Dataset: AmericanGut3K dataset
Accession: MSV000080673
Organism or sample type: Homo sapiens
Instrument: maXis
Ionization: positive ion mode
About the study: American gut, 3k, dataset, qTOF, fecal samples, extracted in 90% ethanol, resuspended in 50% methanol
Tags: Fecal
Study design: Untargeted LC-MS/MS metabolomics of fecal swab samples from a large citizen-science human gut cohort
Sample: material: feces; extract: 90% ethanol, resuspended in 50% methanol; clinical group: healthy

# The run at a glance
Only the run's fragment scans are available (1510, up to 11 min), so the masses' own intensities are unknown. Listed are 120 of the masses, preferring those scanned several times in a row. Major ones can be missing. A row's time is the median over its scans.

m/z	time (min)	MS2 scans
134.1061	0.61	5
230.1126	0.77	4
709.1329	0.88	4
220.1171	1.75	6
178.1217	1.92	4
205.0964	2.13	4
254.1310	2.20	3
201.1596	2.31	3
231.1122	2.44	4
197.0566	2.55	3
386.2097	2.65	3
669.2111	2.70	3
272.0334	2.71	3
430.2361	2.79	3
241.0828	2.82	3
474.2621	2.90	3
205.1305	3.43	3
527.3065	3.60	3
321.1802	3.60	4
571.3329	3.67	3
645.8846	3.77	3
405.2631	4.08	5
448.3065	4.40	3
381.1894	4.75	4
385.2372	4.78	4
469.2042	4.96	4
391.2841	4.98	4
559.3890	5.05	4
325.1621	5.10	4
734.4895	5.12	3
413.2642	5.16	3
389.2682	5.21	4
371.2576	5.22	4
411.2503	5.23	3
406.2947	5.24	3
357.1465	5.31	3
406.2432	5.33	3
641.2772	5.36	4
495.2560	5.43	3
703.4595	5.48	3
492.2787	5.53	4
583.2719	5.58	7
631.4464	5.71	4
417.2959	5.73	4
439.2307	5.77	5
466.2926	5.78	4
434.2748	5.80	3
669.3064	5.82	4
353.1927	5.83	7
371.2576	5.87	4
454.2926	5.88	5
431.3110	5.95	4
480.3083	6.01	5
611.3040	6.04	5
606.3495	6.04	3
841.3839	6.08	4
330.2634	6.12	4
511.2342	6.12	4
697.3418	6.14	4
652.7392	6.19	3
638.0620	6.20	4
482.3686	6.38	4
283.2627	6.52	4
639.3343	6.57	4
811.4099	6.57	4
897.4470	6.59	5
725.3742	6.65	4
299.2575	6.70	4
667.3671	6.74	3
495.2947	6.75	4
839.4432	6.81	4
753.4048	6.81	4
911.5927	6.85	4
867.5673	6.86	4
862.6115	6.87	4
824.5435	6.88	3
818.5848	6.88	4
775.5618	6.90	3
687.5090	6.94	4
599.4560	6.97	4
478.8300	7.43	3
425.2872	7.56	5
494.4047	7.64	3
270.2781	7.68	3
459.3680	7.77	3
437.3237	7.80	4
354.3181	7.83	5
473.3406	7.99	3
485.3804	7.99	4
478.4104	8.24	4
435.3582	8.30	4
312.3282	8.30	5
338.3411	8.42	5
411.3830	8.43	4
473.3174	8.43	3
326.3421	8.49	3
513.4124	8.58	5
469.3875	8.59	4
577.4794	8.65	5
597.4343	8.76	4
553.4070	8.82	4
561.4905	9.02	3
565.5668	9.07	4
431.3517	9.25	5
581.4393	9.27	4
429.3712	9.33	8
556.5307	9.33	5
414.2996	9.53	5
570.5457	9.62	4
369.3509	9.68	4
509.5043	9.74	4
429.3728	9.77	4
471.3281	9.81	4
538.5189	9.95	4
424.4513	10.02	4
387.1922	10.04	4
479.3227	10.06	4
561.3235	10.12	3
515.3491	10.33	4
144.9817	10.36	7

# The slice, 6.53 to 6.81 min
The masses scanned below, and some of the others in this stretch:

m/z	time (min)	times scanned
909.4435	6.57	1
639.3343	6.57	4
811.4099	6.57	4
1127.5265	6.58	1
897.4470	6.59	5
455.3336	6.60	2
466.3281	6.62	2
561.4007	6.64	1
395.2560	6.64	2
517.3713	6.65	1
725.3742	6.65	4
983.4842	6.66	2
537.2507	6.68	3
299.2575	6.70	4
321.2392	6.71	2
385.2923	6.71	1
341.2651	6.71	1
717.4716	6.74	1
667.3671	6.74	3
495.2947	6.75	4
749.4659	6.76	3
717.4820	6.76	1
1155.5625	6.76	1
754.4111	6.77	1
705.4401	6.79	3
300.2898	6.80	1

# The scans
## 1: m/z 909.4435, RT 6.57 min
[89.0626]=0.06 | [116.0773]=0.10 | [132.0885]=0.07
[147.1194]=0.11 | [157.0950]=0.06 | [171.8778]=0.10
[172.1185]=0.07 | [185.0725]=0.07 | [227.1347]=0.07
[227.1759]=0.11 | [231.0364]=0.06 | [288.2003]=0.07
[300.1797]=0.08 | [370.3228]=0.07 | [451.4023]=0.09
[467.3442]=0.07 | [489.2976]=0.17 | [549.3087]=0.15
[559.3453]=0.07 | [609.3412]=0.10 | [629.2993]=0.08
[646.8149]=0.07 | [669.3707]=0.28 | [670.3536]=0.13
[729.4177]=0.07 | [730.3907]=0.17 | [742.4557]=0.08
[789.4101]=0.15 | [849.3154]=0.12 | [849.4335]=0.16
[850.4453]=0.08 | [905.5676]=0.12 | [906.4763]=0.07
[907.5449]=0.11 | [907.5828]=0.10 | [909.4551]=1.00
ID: Tentative composition C44H70NaO18+. This scan alone may not settle the call.

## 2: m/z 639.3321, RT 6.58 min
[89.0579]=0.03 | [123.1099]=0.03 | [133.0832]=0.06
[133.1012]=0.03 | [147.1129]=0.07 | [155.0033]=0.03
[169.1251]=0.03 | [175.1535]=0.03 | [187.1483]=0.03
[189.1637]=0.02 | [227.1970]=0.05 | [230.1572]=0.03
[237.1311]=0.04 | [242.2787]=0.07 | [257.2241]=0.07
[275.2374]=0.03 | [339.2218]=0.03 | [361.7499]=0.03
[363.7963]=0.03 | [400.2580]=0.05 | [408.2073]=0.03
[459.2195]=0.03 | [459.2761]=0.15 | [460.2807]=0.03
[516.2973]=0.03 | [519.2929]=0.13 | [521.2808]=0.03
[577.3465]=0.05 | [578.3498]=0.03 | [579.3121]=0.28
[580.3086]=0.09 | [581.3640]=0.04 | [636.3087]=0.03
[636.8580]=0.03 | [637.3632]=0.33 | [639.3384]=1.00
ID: Tentative composition C31H52NaO12+. This scan alone may not settle the call.

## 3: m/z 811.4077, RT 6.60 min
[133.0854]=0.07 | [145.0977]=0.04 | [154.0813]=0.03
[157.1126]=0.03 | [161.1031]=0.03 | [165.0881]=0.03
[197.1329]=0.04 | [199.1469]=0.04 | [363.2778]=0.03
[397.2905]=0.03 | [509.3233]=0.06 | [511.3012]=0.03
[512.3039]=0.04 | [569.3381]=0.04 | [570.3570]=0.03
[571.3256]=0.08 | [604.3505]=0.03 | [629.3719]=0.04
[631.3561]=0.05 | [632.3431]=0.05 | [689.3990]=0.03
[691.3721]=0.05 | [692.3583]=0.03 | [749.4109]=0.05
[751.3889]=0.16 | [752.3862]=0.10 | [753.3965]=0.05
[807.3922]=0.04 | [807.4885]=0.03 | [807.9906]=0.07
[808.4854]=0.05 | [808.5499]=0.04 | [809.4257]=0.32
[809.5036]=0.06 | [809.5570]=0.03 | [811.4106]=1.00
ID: Tentative composition C39H64NaO16+.

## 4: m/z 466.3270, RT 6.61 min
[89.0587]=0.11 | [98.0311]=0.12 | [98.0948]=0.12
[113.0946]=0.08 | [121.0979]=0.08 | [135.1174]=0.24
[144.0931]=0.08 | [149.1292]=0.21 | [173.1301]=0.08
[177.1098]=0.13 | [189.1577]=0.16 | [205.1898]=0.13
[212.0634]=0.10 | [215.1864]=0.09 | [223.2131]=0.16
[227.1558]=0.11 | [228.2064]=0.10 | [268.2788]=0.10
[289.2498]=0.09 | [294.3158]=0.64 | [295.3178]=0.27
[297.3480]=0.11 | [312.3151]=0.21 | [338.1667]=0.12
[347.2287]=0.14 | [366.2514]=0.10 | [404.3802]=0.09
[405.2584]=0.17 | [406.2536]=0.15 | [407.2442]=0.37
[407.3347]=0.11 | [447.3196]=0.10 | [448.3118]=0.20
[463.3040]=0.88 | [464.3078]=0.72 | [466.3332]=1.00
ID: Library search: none. No confident formula. By mass alone: 135.1174 C10H15+, 89.0587 C4H9O2+.

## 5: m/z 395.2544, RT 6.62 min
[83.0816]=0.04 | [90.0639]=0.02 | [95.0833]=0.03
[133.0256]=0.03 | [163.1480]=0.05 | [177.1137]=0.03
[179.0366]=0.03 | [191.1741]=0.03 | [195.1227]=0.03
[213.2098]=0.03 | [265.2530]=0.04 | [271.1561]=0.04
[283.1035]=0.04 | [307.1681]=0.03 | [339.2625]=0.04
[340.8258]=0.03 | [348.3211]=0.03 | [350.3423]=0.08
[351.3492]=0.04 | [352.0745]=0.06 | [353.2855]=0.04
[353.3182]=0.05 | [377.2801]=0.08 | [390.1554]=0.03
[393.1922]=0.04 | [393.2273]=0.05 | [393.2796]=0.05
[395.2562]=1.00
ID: Ion formula C24H36NaO3+; adduct and structure open. This ion alone may not settle the call.

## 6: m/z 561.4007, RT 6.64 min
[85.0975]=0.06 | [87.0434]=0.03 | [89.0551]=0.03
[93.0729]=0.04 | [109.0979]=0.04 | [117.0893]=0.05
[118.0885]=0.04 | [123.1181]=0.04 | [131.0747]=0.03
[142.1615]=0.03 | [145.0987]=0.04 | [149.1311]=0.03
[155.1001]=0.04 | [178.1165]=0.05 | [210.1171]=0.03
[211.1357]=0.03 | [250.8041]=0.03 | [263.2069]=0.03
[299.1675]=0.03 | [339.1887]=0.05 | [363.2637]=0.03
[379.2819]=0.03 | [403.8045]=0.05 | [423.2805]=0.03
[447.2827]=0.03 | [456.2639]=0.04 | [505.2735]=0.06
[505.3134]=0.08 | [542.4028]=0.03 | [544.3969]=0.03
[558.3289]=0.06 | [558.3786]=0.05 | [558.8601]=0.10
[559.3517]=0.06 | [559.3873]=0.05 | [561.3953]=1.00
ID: Tentative composition C28H58NaO9+. This scan alone may not settle the call.

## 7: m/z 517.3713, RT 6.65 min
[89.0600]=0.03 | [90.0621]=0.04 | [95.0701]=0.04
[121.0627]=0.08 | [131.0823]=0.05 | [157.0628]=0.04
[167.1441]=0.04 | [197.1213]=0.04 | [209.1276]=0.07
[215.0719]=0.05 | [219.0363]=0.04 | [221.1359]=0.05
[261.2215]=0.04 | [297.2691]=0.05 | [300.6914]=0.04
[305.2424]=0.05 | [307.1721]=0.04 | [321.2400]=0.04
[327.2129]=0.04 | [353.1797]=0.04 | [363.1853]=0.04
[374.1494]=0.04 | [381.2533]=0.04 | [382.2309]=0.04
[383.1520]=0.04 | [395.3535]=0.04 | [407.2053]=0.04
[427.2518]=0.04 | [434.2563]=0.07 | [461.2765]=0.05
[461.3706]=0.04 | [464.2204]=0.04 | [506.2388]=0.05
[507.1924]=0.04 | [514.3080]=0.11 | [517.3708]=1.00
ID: Tentative composition C28H53O8+. This scan alone may not settle the call.

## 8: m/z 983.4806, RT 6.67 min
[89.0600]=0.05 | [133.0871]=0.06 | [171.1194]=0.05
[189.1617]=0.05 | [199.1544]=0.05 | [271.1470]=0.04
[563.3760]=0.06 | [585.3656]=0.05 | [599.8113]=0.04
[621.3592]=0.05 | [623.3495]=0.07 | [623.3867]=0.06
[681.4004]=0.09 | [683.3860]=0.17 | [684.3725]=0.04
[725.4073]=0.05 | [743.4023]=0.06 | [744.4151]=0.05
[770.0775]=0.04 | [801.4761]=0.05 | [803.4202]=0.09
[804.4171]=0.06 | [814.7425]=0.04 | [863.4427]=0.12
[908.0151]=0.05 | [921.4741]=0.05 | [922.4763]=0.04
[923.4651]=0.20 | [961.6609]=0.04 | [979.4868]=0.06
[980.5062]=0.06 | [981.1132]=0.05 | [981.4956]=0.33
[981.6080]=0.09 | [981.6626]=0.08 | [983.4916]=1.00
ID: Tentative composition C47H76NaO20+.
Fragment ions:
89.0600 C4H9O2+
271.1470 C21H19+
585.3656 C31H53O10+
623.3495 C26H55O16+
623.3867 C36H56NaO7+
683.3860 C32H59O15+
684.3725 C35H56O13+•
804.4171 C39H64O17+•
921.4741 C46H74NaO17+
983.4916 precursor

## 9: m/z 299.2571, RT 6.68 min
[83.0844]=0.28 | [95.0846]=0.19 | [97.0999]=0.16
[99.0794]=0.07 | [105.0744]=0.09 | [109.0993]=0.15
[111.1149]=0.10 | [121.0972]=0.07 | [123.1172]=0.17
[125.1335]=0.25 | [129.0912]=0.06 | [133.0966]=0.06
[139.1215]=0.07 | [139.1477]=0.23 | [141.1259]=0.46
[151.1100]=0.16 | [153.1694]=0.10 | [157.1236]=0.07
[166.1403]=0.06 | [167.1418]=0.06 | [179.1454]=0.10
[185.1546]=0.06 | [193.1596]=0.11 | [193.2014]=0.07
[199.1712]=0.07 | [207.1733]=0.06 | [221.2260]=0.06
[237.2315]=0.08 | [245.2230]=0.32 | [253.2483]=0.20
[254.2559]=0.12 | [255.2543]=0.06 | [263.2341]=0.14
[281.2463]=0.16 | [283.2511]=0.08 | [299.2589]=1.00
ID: Ion formula C18H35O3+; adduct and structure open. This scan alone may not settle the call.

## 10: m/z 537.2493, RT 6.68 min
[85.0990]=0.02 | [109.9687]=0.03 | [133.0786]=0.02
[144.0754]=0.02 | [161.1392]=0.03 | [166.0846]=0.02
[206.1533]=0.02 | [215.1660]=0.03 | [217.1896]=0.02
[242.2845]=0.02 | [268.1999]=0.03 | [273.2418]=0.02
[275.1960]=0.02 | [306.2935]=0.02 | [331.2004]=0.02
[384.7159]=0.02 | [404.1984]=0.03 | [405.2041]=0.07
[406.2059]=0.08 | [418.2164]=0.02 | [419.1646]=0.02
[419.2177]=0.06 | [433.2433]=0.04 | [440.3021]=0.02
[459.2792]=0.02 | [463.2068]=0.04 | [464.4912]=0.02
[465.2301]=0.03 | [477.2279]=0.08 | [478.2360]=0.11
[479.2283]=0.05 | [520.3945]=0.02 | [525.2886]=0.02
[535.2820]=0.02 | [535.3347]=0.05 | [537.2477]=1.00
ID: Ion formula C32H33N4O4+; adduct and structure open. This scan alone may not settle the call.

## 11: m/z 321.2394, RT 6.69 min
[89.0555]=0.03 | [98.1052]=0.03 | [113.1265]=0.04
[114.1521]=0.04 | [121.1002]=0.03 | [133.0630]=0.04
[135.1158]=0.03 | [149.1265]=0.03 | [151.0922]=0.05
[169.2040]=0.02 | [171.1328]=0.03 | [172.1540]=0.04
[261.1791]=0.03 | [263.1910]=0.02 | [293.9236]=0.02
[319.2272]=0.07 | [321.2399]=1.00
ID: Tentative composition C18H34NaO3+. This scan alone may not settle the call.

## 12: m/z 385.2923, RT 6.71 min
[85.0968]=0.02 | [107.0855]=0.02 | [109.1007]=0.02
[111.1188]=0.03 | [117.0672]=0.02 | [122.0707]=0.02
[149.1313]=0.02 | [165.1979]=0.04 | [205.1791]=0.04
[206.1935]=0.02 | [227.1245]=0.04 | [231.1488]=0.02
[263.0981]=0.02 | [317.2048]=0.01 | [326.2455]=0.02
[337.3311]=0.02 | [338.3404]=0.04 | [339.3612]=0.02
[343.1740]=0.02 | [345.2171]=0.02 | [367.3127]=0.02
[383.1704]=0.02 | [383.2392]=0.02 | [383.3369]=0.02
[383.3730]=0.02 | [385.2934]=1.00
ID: Tentative composition C22H41O5+. This scan alone may not settle the call.

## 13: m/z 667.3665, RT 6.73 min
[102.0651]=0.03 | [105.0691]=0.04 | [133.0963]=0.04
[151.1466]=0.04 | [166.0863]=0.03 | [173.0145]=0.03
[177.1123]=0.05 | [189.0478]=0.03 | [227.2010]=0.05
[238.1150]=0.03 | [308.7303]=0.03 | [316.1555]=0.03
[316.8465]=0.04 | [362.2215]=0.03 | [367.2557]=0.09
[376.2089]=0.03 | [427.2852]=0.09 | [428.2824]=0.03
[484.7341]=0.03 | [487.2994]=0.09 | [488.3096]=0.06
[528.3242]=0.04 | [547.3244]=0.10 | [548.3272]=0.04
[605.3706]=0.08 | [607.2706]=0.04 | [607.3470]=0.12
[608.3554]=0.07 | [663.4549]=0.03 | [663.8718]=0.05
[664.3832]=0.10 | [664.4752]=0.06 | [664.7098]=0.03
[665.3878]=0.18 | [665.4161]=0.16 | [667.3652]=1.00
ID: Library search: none. No confident formula. Losses from the precursor: C2H4O2 to 607.3470, C6H12O6 to 487.2994. By mass alone: 133.0963 C5H13N2O2+, 105.0691 C8H9+, 102.0651 C3H8N3O+.

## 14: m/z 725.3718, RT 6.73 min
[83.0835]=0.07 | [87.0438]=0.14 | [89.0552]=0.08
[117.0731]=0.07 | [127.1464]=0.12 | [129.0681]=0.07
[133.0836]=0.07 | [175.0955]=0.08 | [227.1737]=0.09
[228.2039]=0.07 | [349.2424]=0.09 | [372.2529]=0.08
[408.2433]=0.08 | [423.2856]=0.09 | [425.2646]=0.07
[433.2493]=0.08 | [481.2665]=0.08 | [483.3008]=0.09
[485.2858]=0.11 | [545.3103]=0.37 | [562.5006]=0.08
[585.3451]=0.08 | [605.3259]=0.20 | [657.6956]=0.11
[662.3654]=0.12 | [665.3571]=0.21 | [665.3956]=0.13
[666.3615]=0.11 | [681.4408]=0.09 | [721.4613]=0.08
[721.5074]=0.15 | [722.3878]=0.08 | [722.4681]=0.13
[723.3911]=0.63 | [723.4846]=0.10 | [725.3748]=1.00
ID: Tentative composition C35H58NaO14+. This scan alone may not settle the call.

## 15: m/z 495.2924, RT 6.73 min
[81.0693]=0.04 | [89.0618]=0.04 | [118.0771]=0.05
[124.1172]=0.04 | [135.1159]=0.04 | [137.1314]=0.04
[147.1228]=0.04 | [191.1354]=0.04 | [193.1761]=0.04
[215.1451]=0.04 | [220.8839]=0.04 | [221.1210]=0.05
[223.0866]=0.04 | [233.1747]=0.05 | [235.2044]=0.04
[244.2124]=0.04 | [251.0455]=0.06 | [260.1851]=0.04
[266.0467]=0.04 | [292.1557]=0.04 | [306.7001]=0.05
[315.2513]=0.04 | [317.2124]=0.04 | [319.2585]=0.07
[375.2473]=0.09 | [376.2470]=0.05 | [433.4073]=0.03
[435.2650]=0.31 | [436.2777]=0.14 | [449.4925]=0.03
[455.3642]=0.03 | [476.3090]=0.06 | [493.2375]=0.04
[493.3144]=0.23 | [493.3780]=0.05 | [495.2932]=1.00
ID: Tentative composition C25H44NaO8+. This scan alone may not settle the call.

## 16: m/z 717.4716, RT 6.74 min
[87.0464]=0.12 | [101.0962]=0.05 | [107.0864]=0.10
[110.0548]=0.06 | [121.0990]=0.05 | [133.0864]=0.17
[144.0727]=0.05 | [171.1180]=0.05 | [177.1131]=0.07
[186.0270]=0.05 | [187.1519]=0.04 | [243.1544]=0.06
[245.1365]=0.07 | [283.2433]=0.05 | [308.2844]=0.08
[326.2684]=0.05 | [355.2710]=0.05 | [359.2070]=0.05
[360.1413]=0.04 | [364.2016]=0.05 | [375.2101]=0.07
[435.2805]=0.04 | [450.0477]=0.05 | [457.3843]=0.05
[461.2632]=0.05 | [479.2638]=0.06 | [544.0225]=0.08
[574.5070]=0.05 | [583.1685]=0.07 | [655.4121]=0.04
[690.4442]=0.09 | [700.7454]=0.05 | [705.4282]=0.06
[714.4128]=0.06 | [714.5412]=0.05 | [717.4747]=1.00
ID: Tentative composition C36H70NaO12+. This ion alone may not settle the call.

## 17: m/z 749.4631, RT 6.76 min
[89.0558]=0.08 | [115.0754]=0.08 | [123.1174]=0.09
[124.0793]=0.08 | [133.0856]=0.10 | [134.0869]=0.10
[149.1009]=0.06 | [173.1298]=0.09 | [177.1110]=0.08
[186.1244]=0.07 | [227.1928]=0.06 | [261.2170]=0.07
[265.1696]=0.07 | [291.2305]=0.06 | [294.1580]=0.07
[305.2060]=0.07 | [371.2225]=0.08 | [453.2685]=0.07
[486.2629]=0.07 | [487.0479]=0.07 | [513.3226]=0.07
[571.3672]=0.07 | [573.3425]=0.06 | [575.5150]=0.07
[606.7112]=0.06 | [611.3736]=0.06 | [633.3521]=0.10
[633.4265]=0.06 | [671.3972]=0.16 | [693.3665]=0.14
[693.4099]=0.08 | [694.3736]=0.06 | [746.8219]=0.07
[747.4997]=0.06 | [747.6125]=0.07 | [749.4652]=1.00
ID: Tentative composition C36H70NaO14+. This ion alone may not settle the call.

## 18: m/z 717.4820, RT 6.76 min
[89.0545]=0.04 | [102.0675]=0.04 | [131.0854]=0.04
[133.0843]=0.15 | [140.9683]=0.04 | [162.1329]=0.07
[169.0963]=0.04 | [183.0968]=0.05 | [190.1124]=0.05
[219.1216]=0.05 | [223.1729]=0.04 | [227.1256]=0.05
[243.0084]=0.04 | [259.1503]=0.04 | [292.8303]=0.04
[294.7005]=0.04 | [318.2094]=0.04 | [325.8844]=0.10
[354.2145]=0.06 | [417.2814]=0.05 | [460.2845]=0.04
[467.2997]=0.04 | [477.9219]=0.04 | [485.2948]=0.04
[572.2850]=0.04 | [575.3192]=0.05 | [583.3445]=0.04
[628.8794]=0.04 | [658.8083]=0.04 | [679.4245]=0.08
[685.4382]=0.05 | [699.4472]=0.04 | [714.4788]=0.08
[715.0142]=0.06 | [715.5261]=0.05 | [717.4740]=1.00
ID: Tentative composition C38H69O12+. This scan alone may not settle the call.

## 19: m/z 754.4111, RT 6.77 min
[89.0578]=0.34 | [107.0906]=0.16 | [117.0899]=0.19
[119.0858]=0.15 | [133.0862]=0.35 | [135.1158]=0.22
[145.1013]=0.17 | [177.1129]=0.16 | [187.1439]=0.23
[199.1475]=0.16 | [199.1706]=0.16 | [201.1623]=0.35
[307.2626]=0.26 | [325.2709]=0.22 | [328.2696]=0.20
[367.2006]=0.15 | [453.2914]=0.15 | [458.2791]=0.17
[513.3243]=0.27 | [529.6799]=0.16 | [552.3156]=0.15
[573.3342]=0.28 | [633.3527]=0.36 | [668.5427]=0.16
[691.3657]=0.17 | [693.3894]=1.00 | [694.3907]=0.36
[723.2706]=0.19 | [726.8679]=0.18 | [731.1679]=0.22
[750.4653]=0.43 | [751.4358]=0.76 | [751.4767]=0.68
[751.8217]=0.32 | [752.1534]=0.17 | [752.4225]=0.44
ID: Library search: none. No confident formula. By mass alone: 145.1013 C11H13+, 135.1158 C10H15+, 133.0862 C6H13O3+, 119.0858 C9H11+. Possible markers: 133.0862 (polyethylene glycol unit).

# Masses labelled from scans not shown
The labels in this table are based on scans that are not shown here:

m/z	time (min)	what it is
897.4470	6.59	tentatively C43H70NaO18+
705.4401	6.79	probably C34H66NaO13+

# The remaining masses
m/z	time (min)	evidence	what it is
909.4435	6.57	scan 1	tentatively C44H70NaO18+
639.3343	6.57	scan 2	tentatively C31H52NaO12+
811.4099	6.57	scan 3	tentatively C39H64NaO16+
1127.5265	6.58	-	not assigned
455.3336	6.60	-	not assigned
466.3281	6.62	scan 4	not assigned
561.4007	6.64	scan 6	tentatively C28H58NaO9+
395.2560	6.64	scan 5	probably C24H36NaO3+
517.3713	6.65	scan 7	tentatively C28H53O8+
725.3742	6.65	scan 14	tentatively C35H58NaO14+
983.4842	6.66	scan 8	tentatively C47H76NaO20+
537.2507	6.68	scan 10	probably C32H33N4O4+
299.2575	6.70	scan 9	probably C18H35O3+
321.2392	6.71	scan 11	tentatively C18H34NaO3+
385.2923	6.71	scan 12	tentatively C22H41O5+
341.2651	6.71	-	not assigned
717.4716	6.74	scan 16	tentatively C36H70NaO12+
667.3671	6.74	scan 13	not assigned
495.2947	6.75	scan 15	tentatively C25H44NaO8+
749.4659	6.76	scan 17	tentatively C36H70NaO14+
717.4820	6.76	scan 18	tentatively C38H69O12+
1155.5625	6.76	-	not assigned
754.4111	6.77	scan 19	not assigned
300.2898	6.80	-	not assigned